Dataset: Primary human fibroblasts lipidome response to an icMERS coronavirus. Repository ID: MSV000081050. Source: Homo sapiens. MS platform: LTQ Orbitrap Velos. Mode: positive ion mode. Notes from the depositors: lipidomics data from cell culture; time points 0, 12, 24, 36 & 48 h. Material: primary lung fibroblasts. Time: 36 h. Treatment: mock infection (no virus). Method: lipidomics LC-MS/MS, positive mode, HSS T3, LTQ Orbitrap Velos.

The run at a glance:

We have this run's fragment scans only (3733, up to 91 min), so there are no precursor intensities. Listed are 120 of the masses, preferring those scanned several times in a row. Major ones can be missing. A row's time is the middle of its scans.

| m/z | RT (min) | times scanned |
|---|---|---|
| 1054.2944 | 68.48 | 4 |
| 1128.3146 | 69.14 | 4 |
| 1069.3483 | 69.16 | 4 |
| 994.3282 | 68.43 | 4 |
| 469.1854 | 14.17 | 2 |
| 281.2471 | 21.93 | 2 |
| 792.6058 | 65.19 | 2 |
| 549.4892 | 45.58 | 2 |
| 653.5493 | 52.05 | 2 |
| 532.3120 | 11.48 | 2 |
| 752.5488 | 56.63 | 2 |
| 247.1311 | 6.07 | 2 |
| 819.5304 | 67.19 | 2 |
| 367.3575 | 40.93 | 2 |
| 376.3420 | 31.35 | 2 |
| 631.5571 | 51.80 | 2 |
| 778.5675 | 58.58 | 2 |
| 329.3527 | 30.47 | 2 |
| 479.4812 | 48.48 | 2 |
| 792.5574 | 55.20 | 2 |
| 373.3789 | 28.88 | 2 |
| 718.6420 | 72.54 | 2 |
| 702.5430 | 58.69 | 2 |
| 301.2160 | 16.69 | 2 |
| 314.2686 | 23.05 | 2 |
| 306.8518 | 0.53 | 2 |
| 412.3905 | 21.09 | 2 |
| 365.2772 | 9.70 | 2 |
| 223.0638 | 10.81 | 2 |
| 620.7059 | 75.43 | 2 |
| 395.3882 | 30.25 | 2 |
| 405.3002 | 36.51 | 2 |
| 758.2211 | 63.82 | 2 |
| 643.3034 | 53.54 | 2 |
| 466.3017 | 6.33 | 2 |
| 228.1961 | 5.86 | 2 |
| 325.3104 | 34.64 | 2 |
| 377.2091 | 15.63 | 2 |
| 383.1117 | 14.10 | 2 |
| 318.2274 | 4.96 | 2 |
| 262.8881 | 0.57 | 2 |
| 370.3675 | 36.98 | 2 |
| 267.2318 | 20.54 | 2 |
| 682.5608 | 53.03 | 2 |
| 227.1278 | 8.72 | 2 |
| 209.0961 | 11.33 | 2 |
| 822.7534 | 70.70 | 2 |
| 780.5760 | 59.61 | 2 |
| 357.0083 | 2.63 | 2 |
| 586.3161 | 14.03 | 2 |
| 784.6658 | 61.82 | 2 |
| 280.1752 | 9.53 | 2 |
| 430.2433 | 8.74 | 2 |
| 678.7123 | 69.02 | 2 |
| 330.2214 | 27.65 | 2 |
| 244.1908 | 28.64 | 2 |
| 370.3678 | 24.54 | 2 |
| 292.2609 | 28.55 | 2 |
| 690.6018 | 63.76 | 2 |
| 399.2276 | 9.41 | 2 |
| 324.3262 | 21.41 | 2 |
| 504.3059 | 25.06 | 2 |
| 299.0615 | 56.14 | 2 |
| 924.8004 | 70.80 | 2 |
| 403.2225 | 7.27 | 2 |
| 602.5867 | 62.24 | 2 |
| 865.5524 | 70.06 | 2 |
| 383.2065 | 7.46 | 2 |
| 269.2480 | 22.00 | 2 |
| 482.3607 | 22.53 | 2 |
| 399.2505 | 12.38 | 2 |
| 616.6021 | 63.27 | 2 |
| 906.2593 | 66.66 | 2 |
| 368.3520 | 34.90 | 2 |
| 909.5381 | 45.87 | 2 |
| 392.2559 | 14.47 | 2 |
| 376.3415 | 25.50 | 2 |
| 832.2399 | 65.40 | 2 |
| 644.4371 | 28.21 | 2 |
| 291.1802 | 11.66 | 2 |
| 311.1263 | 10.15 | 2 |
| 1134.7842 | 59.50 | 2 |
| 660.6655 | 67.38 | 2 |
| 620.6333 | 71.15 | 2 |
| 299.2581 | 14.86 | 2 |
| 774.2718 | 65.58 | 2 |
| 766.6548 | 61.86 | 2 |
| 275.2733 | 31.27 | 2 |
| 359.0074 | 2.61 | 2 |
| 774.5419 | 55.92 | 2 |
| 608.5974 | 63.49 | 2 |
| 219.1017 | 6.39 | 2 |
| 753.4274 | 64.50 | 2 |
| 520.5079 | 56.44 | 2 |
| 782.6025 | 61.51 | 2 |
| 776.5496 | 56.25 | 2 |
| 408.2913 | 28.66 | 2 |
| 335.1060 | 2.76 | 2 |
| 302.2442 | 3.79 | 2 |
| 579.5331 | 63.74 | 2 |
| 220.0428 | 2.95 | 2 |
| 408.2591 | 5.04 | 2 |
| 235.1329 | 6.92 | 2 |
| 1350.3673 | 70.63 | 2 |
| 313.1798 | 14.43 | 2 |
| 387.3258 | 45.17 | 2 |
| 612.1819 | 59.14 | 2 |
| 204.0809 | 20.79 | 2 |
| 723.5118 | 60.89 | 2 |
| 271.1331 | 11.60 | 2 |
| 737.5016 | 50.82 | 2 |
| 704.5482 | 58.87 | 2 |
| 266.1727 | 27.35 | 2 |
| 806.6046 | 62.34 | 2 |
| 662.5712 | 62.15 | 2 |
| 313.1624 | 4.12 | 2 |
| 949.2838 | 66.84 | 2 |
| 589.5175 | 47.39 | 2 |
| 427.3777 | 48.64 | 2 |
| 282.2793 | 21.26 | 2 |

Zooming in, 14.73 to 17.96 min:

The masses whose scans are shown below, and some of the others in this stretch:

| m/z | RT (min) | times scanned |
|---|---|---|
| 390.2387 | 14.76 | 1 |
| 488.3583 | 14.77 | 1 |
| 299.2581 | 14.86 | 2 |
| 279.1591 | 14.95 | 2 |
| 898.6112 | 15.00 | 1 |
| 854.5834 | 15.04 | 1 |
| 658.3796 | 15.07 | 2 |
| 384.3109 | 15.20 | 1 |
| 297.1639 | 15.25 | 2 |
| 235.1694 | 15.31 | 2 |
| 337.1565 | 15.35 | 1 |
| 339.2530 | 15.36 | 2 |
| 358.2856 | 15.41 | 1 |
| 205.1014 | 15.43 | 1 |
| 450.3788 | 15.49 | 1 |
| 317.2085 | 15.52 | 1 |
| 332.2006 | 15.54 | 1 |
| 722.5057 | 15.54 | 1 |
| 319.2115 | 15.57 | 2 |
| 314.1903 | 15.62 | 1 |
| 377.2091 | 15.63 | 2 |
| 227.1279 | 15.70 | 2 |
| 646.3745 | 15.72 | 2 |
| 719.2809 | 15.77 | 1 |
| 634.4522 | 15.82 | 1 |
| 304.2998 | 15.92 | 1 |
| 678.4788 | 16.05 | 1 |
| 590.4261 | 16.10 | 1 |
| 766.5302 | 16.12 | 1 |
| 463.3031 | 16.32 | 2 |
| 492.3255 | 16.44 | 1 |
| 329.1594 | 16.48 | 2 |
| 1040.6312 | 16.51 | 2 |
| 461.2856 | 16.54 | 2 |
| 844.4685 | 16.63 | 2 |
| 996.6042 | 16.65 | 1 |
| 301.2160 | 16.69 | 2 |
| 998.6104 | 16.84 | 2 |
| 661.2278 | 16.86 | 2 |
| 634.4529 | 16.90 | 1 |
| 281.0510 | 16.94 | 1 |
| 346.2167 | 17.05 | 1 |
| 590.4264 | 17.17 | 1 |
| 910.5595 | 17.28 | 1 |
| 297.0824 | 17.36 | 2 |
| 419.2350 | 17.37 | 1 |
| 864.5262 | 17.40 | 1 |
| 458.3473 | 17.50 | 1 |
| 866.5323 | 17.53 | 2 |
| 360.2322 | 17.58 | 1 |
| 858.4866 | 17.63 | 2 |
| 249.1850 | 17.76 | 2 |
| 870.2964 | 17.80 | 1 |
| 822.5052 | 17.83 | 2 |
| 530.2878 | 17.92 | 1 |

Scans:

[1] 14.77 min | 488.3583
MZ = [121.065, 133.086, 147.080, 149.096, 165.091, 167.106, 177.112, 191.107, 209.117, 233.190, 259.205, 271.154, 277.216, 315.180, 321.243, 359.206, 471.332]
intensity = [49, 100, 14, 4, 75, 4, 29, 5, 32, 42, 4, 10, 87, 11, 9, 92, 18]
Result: Likely CC(C)(C)CC(C)(C)c1ccc(OCCOCCOCCOCCOCCOCCO)cc1 (C26H46O7, [M+NH4]+). Class: Benzene and substituted derivatives.
Structure candidates for C26H46O7 [M+NH4]+, most likely first:
  CC(C)(C)CC(C)(C)c1ccc(OCCOCCOCCOCCOCCOCCO)cc1 73%
  not listed 27%
Fragment ions:
  121.065: C8H9O+
  147.080: C10H11O+
  165.091: C10H13O2+
  191.107: C12H15O2+
  209.117: C12H17O3+
  233.190: C16H25O+
  271.154: C14H23O5+
  315.180: C16H27O6+
  359.206: C18H31O7+
  471.332: C26H47O7+

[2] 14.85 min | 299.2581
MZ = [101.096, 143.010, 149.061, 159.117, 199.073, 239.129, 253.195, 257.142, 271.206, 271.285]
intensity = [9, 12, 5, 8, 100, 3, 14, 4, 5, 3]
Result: By mass alone: 101.096 C6H13O+.

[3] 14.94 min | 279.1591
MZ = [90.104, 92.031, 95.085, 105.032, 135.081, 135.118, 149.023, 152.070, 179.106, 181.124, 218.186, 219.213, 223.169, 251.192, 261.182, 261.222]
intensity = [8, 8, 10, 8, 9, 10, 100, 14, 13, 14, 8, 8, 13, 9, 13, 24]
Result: Ion C16H23O4+, likely [M+H]+ of C16H22O4; structure open. Class: Benzene and substituted derivatives.
Structure candidates for C16H22O4 [M+H]+, most likely first:
  Dibutyl phthalate, CCCCOC(=O)c1ccccc1C(=O)OCCCC 19%
  Diisobutyl phthalate, CC(C)COC(=O)c1ccccc1C(=O)OCC(C)C 4%
  Octyl hydrogen phthalate, CCCCCCCCOC(=O)c1ccccc1C(=O)O 4%
  not listed 73%
Fragment ions:
  95.085: C7H11+
  135.081: C9H11O+
  135.118: C10H15+
  149.023: C8H5O3+
  179.106: C11H15O2+
  223.169: C14H23O2+

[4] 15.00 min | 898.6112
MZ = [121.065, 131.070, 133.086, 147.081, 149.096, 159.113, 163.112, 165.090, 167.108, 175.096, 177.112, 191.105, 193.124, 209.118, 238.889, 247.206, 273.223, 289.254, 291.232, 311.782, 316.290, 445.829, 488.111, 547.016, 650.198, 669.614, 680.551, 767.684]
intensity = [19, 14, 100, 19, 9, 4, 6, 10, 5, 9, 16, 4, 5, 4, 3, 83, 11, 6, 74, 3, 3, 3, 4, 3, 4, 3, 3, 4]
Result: [M+NH4]+ of C45H84O16; a weak lead is CCCCCCCCCc1ccc(OCCOCCOCCOCCOCCOCCOCCOCCOCCOCCOCCOCCOCCOCCOCCO)cc1 or something close to it.
Structure candidates for C45H84O16 [M+NH4]+, most likely first:
  CCCCCCCCCc1ccc(OCCOCCOCCOCCOCCOCCOCCOCCOCCOCCOCCOCCOCCOCCOCCO)cc1 25%
  CCCCCC(C)(CC)c1ccc(OCCOCCOCCOCCOCCOCCOCCOCCOCCOCCOCCOCCOCCOCCOCCO)cc1 4%
  not listed 71%
Fragment ions:
  121.065: C8H9O+
  131.070: C6H11O3+
  133.086: C6H13O3+
  147.081: C10H11O+
  149.096: C10H13O+
  163.112: C11H15O+
  165.090: C10H13O2+
  175.096: C8H15O4+
  177.112: C8H17O4+
  247.206: C17H27O+
  291.232: C19H31O2+

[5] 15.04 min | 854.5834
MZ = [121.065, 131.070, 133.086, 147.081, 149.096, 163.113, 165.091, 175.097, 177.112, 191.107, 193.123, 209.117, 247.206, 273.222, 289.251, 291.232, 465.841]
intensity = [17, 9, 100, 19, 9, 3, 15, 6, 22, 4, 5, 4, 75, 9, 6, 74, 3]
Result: [M+NH4]+ of C43H80O15; a weak lead is CCCCCCCCCc1ccc(OCCOCCOCCOCCOCCOCCOCCOCCOCCOCCOCCOCCOCCOCCO)cc1 or something close to it. Class: Phenol ethers.
Structure candidates for C43H80O15 [M+NH4]+, most likely first:
  CCCCCCCCCc1ccc(OCCOCCOCCOCCOCCOCCOCCOCCOCCOCCOCCOCCOCCOCCO)cc1 23%
  CCC(C)CCC(CC)c1ccc(OCCOCCOCCOCCOCCOCCOCCOCCOCCOCCOCCOCCOCCOCCO)cc1 4%
  CCCCCCC(C)(C)c1ccc(OCCOCCOCCOCCOCCOCCOCCOCCOCCOCCOCCOCCOCCOCCO)cc1 3%
  not listed 70%
Fragment ions:
  121.065: C8H9O+
  131.070: C6H11O3+
  133.086: C6H13O3+
  147.081: C10H11O+
  149.096: C10H13O+
  165.091: C10H13O2+
  175.097: C8H15O4+
  177.112: C8H17O4+
  193.123: C12H17O2+
  209.117: C12H17O3+
  247.206: C17H27O+
  273.222: C19H29O+
  291.232: C19H31O2+

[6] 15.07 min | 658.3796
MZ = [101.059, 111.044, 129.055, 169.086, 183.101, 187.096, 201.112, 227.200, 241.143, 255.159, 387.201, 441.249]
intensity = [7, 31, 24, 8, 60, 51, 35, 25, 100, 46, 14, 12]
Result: Tentative formulas, best first: C33H56NO12+, score 0.78. If right, neutral C33H52O12, [M+NH4]+. Under C33H56NO12+: peaks explained: 441.249 C23H37O8+, 387.201 C19H31O8+, 255.159 C14H23O4+, 241.143 C13H21O4+, 227.200 C14H27O2+, 201.112 C10H17O4+, 187.096 C9H15O4+, 183.101 C10H15O3+, 169.086 C9H13O3+, 129.055 C6H9O3+, 111.044 C6H7O2+, 101.059 C5H9O2+.

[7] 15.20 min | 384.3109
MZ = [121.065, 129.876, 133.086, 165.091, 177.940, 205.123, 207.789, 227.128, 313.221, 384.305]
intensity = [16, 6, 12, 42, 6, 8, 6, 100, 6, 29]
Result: Ion C22H42NO4+, likely [M+NH4]+ of C22H38O4; structure open. Class: Benzene and substituted derivatives.
Fragment ions:
  121.065: C8H9O+
  165.091: C10H13O2+
  227.128: C12H19O4+

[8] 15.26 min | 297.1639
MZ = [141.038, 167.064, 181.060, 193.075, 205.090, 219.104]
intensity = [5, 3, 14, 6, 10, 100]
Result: Ion formula C23H21+; adduct and structure open. A better scan would help confirm this. Some main peaks are unassigned, so the spectrum may be mixed.

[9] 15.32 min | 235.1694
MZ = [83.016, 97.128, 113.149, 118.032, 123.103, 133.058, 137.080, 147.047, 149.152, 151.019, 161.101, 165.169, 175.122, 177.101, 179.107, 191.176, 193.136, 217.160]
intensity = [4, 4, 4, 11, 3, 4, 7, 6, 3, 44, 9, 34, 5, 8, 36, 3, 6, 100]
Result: Ion formula C15H23O2+; adduct and structure open. A better scan would help confirm this.

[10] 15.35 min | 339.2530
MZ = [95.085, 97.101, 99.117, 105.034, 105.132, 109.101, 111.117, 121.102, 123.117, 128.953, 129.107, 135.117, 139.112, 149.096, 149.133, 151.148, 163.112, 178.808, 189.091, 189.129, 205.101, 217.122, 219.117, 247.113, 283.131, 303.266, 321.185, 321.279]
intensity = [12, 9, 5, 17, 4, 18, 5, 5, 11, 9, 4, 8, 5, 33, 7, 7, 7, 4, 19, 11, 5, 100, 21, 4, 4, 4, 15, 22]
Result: Tentative composition C20H35O4+.

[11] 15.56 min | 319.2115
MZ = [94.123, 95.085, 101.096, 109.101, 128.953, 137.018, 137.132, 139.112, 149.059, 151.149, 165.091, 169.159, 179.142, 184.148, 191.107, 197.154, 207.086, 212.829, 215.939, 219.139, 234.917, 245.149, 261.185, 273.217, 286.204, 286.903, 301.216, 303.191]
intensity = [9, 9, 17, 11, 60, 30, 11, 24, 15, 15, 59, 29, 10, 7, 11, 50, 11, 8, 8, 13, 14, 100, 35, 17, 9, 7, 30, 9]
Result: By mass alone: 169.159 C11H21O+, 151.149 C11H19+, 139.112 C9H15O+, 137.132 C10H17+, 109.101 C8H13+, 95.085 C7H11+.

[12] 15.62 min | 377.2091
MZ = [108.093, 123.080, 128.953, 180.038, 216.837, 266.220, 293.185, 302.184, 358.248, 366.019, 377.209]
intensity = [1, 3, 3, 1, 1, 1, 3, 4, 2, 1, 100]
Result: [M+Na]+ of C23H30O3; best candidate, uncertain: etretinate, CCOC(=O)C=C(C)C=CC=C(C)C=Cc1c(C)cc(OC)c(C)c1C.

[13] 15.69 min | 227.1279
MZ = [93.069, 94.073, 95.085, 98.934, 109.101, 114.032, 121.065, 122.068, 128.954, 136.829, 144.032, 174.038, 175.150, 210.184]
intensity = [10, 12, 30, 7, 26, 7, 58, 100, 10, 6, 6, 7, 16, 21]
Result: Ion formula C12H19O4+; adduct and structure open. A better scan would help confirm this. Some main peaks are unassigned, so the spectrum may be mixed.

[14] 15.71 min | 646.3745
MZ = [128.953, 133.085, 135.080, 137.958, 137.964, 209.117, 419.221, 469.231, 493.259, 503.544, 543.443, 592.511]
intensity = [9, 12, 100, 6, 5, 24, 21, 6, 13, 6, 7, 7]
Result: Ion C39H52NO7+, likely [M+NH4]+ of C39H48O7; structure open. Class: Benzene and substituted derivatives.
Structure candidates for C39H48O7 [M+NH4]+, most likely first:
  CC(C)OCC(O)COc1ccc(C(C)(C)c2ccc(OCC(O)COc3ccc(C(C)(C)c4ccc(O)cc4)cc3)cc2)cc1 (in silico) 14%
  CC(C)Oc1ccc(C(C)(C)c2ccc(OCC(O)COc3ccc(C(C)(C)c4ccc(OCC(O)CO)cc4)cc3)cc2)cc1 (in silico) 4%
  not listed 82%
Fragment ions:
  135.080: C9H11O+
  209.117: C12H17O3+
  419.221: C27H31O4+
  493.259: C30H37O6+

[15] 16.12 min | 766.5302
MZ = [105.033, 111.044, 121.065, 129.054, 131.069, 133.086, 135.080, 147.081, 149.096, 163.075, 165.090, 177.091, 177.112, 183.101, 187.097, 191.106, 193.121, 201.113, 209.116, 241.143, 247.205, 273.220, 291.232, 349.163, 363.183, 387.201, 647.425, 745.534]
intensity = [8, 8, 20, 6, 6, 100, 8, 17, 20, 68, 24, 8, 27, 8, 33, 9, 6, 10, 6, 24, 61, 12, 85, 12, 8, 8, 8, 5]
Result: [M+NH4]+ of C39H72O13; a weak lead is CCCCCCCCCc1ccc(OCCOCCOCCOCCOCCOCCOCCOCCOCCOCCOCCOCCO)cc1 or something close to it. Class: Phenol ethers.
Structure candidates for C39H72O13 [M+NH4]+, most likely first:
  CCCCCCCCCc1ccc(OCCOCCOCCOCCOCCOCCOCCOCCOCCOCCOCCOCCO)cc1 36%
  CCC(C)CCC(CC)c1ccc(OCCOCCOCCOCCOCCOCCOCCOCCOCCOCCOCCOCCO)cc1 4%
  CCCCCCC(C)(C)c1ccc(OCCOCCOCCOCCOCCOCCOCCOCCOCCOCCOCCOCCO)cc1 3%
  not listed 57%
Fragment ions:
  105.033: C7H5O+
  111.044: C6H7O2+
  121.065: C8H9O+
  129.054: C6H9O3+
  133.086: C6H13O3+
  135.080: C9H11O+
  147.081: C10H11O+
  149.096: C10H13O+
  163.075: C10H11O2+
  165.090: C10H13O2+
  177.091: C11H13O2+
  177.112: C8H17O4+
  183.101: C10H15O3+
  187.097: C9H15O4+
  193.121: C12H17O2+
  201.113: C10H17O4+
  209.116: C12H17O3+
  241.143: C13H21O4+
  247.205: C17H27O+
  291.232: C19H31O2+
  349.163: C19H25O6+
  387.201: C19H31O8+

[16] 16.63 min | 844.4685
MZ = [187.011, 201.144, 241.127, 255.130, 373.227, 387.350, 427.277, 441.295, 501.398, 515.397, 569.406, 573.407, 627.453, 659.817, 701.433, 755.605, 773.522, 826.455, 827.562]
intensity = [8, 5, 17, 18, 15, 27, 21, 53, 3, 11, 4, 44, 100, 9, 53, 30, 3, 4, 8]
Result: Tentative composition C42H70NO16+.

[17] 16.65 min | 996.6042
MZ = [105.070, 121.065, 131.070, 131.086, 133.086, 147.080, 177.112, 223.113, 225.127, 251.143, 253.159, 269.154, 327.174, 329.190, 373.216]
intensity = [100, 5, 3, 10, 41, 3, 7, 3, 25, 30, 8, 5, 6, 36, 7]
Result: By mass alone: 133.086 C6H13O3+, 131.086 C10H11+, 105.070 C8H9+.

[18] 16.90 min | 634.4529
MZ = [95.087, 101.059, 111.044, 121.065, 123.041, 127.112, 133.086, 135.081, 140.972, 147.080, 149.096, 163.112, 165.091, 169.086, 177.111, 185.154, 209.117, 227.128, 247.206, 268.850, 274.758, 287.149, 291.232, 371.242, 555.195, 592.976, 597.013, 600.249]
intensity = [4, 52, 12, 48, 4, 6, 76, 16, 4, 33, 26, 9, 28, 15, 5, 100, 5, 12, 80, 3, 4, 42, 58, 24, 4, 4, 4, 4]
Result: Nonoxynol-9, CCCCCCCCCc1ccc(OCCOCCOCCOCCOCCOCCOCCOCCOCCO)cc1 or a close isomer (C33H60O10, [M+NH4]+). Class: Phenol ethers.
Structure candidates for C33H60O10 [M+NH4]+, most likely first:
  Nonoxynol-9, CCCCCCCCCc1ccc(OCCOCCOCCOCCOCCOCCOCCOCCOCCO)cc1 26%
  CCC(C)CCC(CC)c1ccc(OCCOCCOCCOCCOCCOCCOCCOCCOCCO)cc1 9%
  CCCCCCCCCc1ccccc1OCCOCCOCCOCCOCCOCCOCCOCCOCCO 4%
  CCC(C)CC(C)(CC)c1ccc(OCCOCCOCCOCCOCCOCCOCCOCCOCCO)cc1 3%
  not listed 58%
Fragment ions:
  101.059: C5H9O2+
  111.044: C6H7O2+
  121.065: C8H9O+
  127.112: C8H15O+
  133.086: C6H13O3+
  135.081: C9H11O+
  147.080: C10H11O+
  149.096: C10H13O+
  163.112: C11H15O+
  165.091: C10H13O2+
  169.086: C9H13O3+
  177.111: C8H17O4+
  185.154: C11H21O2+
  209.117: C12H17O3+
  227.128: C12H19O4+
  247.206: C17H27O+
  287.149: C14H23O6+
  291.232: C19H31O2+
  371.242: C20H35O6+

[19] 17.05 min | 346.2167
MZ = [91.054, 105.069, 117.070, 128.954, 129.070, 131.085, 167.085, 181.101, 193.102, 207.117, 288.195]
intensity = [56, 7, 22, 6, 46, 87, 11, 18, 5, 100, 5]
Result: Tentative composition C24H28NO+.
Fragment ions:
  91.054: C7H7+
  105.069: C8H9+
  117.070: C9H9+
  129.070: C10H9+
  131.085: C10H11+
  167.085: C13H11+
  181.101: C14H13+
  193.102: C15H13+
  207.117: C16H15+

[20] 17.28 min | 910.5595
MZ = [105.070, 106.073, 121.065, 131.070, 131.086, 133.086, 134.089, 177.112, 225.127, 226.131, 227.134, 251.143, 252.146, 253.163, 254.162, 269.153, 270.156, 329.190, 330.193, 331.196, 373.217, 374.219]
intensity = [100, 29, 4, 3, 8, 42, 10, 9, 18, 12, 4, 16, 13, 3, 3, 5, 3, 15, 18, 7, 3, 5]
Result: By mass alone: 133.086 C6H13O3+, 131.086 C10H11+, 105.070 C8H9+.

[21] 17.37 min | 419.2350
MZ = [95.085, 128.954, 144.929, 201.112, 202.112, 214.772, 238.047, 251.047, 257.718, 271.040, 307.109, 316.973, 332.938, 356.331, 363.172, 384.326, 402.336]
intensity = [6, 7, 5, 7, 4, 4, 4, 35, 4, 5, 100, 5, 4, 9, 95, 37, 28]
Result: Tentative composition C24H36O4P+. A better scan would help confirm this.
Structure candidates for C24H35O4P [M+H]+, most likely first:
  CC(C)(C)c1ccc(OP(=O)(O)Oc2ccccc2C(C)(C)C)c(C(C)(C)C)c1 14%
  CC(C)(C)c1ccc(OP(=O)(O)Oc2ccc(C(C)(C)C)cc2C(C)(C)C)cc1 (in silico) 3%
  not listed 83%
Fragment ions:
  95.085: C7H11+
  251.047: C12H12O4P+
  307.109: C16H20O4P+
  363.172: C20H28O4P+

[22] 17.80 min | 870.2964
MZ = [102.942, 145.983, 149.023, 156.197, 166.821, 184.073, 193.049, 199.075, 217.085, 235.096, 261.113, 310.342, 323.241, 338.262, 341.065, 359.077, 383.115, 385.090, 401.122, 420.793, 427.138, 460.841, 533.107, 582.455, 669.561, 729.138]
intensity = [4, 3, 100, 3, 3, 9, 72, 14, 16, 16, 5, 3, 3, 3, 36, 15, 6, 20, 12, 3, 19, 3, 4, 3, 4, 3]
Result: Tentative composition C46H48NO16+.
Fragment ions:
  149.023: C8H5O3+
  193.049: C10H9O4+
  199.075: C13H11O2+
  217.085: C13H13O3+
  235.096: C13H15O4+
  341.065: C18H13O7+
  359.077: C18H15O8+
  385.090: C20H17O8+
  401.122: C21H21O8+
  427.138: C23H23O8+
  533.107: C28H21O11+

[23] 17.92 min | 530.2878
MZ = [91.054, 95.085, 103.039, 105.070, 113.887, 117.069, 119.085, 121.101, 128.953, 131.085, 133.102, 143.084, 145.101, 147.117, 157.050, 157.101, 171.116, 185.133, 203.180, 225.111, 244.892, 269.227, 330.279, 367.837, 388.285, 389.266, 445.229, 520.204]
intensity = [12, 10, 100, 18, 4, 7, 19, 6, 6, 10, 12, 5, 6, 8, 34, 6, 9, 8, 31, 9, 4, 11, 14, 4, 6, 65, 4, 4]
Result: Ion C26H45NO8P+, likely [M+H]+ of C26H44NO8P; structure open. Class: Glycerophospholipids.
Structure candidates for C26H44NO8P [M+H]+, most likely first:
  CCCCCC=CCC=CCC=CCC=CCCCC(=O)OCC(COP(=O)(O)OCCN)OC=O (in silico) 7%
  CCCCCC=CCC=CCC=CCC=CCCCC(=O)OC(COC=O)COP(=O)(O)OCCN (in silico) 6%
  not listed 87%
Fragment ions:
  91.054: C7H7+
  95.085: C7H11+
  103.039: C4H7O3+
  105.070: C8H9+
  117.069: C9H9+
  119.085: C9H11+
  121.101: C9H13+
  131.085: C10H11+
  133.102: C10H13+
  145.101: C11H13+
  147.117: C11H15+
  157.050: C7H9O4+
  157.101: C12H13+
  171.116: C13H15+
  185.133: C14H17+
  203.180: C15H23+
  269.227: C20H29+
  330.279: C22H36NO+
  388.285: C24H38NO3+

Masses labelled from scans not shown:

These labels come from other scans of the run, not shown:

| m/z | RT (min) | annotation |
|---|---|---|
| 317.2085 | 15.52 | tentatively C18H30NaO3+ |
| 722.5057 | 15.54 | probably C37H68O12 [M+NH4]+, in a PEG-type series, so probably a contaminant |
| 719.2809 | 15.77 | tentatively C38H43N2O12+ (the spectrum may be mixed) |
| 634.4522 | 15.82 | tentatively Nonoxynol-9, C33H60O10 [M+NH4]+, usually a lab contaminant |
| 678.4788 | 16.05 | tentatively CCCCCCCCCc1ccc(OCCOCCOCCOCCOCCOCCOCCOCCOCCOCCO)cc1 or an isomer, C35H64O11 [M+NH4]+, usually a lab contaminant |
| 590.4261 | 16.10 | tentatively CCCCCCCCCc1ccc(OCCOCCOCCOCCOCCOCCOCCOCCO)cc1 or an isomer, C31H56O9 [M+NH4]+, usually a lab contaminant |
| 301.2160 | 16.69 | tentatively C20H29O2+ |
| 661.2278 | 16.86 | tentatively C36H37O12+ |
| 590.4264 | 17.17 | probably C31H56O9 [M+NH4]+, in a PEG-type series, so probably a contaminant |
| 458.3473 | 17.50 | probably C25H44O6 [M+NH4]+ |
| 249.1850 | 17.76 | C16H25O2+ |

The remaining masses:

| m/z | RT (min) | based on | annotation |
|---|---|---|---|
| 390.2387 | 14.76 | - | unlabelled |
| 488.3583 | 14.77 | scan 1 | likely CC(C)(C)CC(C)(C)c1ccc(OCCOCCOCCOCCOCCOCCO)cc1, C26H46O7 [M+NH4]+, usually a lab contaminant |
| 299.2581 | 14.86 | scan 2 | unlabelled |
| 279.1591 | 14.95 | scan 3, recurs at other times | probably C16H22O4 [M+H]+ (perhaps background, or a peak's tail) |
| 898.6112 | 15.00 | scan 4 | tentatively CCCCCCCCCc1ccc(OCCOCCOCCOCCOCCOCCOCCOCCOCCOCCOCCOCCOCCOCCOCCO)cc1 or an isomer, C45H84O16 [M+NH4]+, usually a lab contaminant |
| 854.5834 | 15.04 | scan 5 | tentatively CCCCCCCCCc1ccc(OCCOCCOCCOCCOCCOCCOCCOCCOCCOCCOCCOCCOCCOCCO)cc1 or an isomer, C43H80O15 [M+NH4]+, usually a lab contaminant |
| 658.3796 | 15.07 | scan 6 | unlabelled |
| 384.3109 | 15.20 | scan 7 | probably C22H38O4 [M+NH4]+ |
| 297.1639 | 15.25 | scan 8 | probably C23H21+ (the spectrum may be mixed) |
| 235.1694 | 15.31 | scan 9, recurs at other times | probably C15H23O2+ (perhaps background, or a peak's tail) |
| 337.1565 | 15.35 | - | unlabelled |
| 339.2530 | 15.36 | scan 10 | tentatively C20H35O4+ |
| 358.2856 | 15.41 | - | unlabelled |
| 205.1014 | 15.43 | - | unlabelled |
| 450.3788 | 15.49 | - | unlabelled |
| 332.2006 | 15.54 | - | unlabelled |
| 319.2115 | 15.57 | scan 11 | unlabelled |
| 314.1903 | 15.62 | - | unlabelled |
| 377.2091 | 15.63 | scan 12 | tentatively etretinate, C23H30O3 [M+Na]+ |
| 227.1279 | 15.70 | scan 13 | probably C12H19O4+ (the spectrum may be mixed) |
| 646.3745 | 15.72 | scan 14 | probably C39H48O7 [M+NH4]+ |
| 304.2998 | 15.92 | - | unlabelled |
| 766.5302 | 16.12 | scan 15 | tentatively CCCCCCCCCc1ccc(OCCOCCOCCOCCOCCOCCOCCOCCOCCOCCOCCOCCO)cc1 or an isomer, C39H72O13 [M+NH4]+, usually a lab contaminant |
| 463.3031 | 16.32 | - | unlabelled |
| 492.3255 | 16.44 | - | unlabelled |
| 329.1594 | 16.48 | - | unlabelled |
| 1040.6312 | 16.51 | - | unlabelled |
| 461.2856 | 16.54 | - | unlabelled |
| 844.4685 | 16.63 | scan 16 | tentatively C42H70NO16+ |
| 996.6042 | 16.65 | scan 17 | unlabelled |
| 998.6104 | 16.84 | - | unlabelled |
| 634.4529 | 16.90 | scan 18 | Nonoxynol-9 or an isomer, C33H60O10 [M+NH4]+, usually a lab contaminant |
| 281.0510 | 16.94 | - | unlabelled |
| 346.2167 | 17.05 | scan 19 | tentatively C24H28NO+ |
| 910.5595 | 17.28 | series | probably a PEG-type polymer or detergent, in a series with steps of C2H4O |
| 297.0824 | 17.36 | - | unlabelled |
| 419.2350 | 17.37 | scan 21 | tentatively C24H36O4P+ |
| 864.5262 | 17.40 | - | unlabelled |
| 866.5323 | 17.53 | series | probably a PEG-type polymer or detergent, in a series with steps of C2H4O |
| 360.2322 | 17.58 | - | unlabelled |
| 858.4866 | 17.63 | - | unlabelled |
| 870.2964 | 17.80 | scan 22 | tentatively C46H48NO16+ |
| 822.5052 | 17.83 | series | probably a PEG-type polymer or detergent, in a series with steps of C2H4O |
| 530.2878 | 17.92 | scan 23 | probably C26H44NO8P [M+H]+ |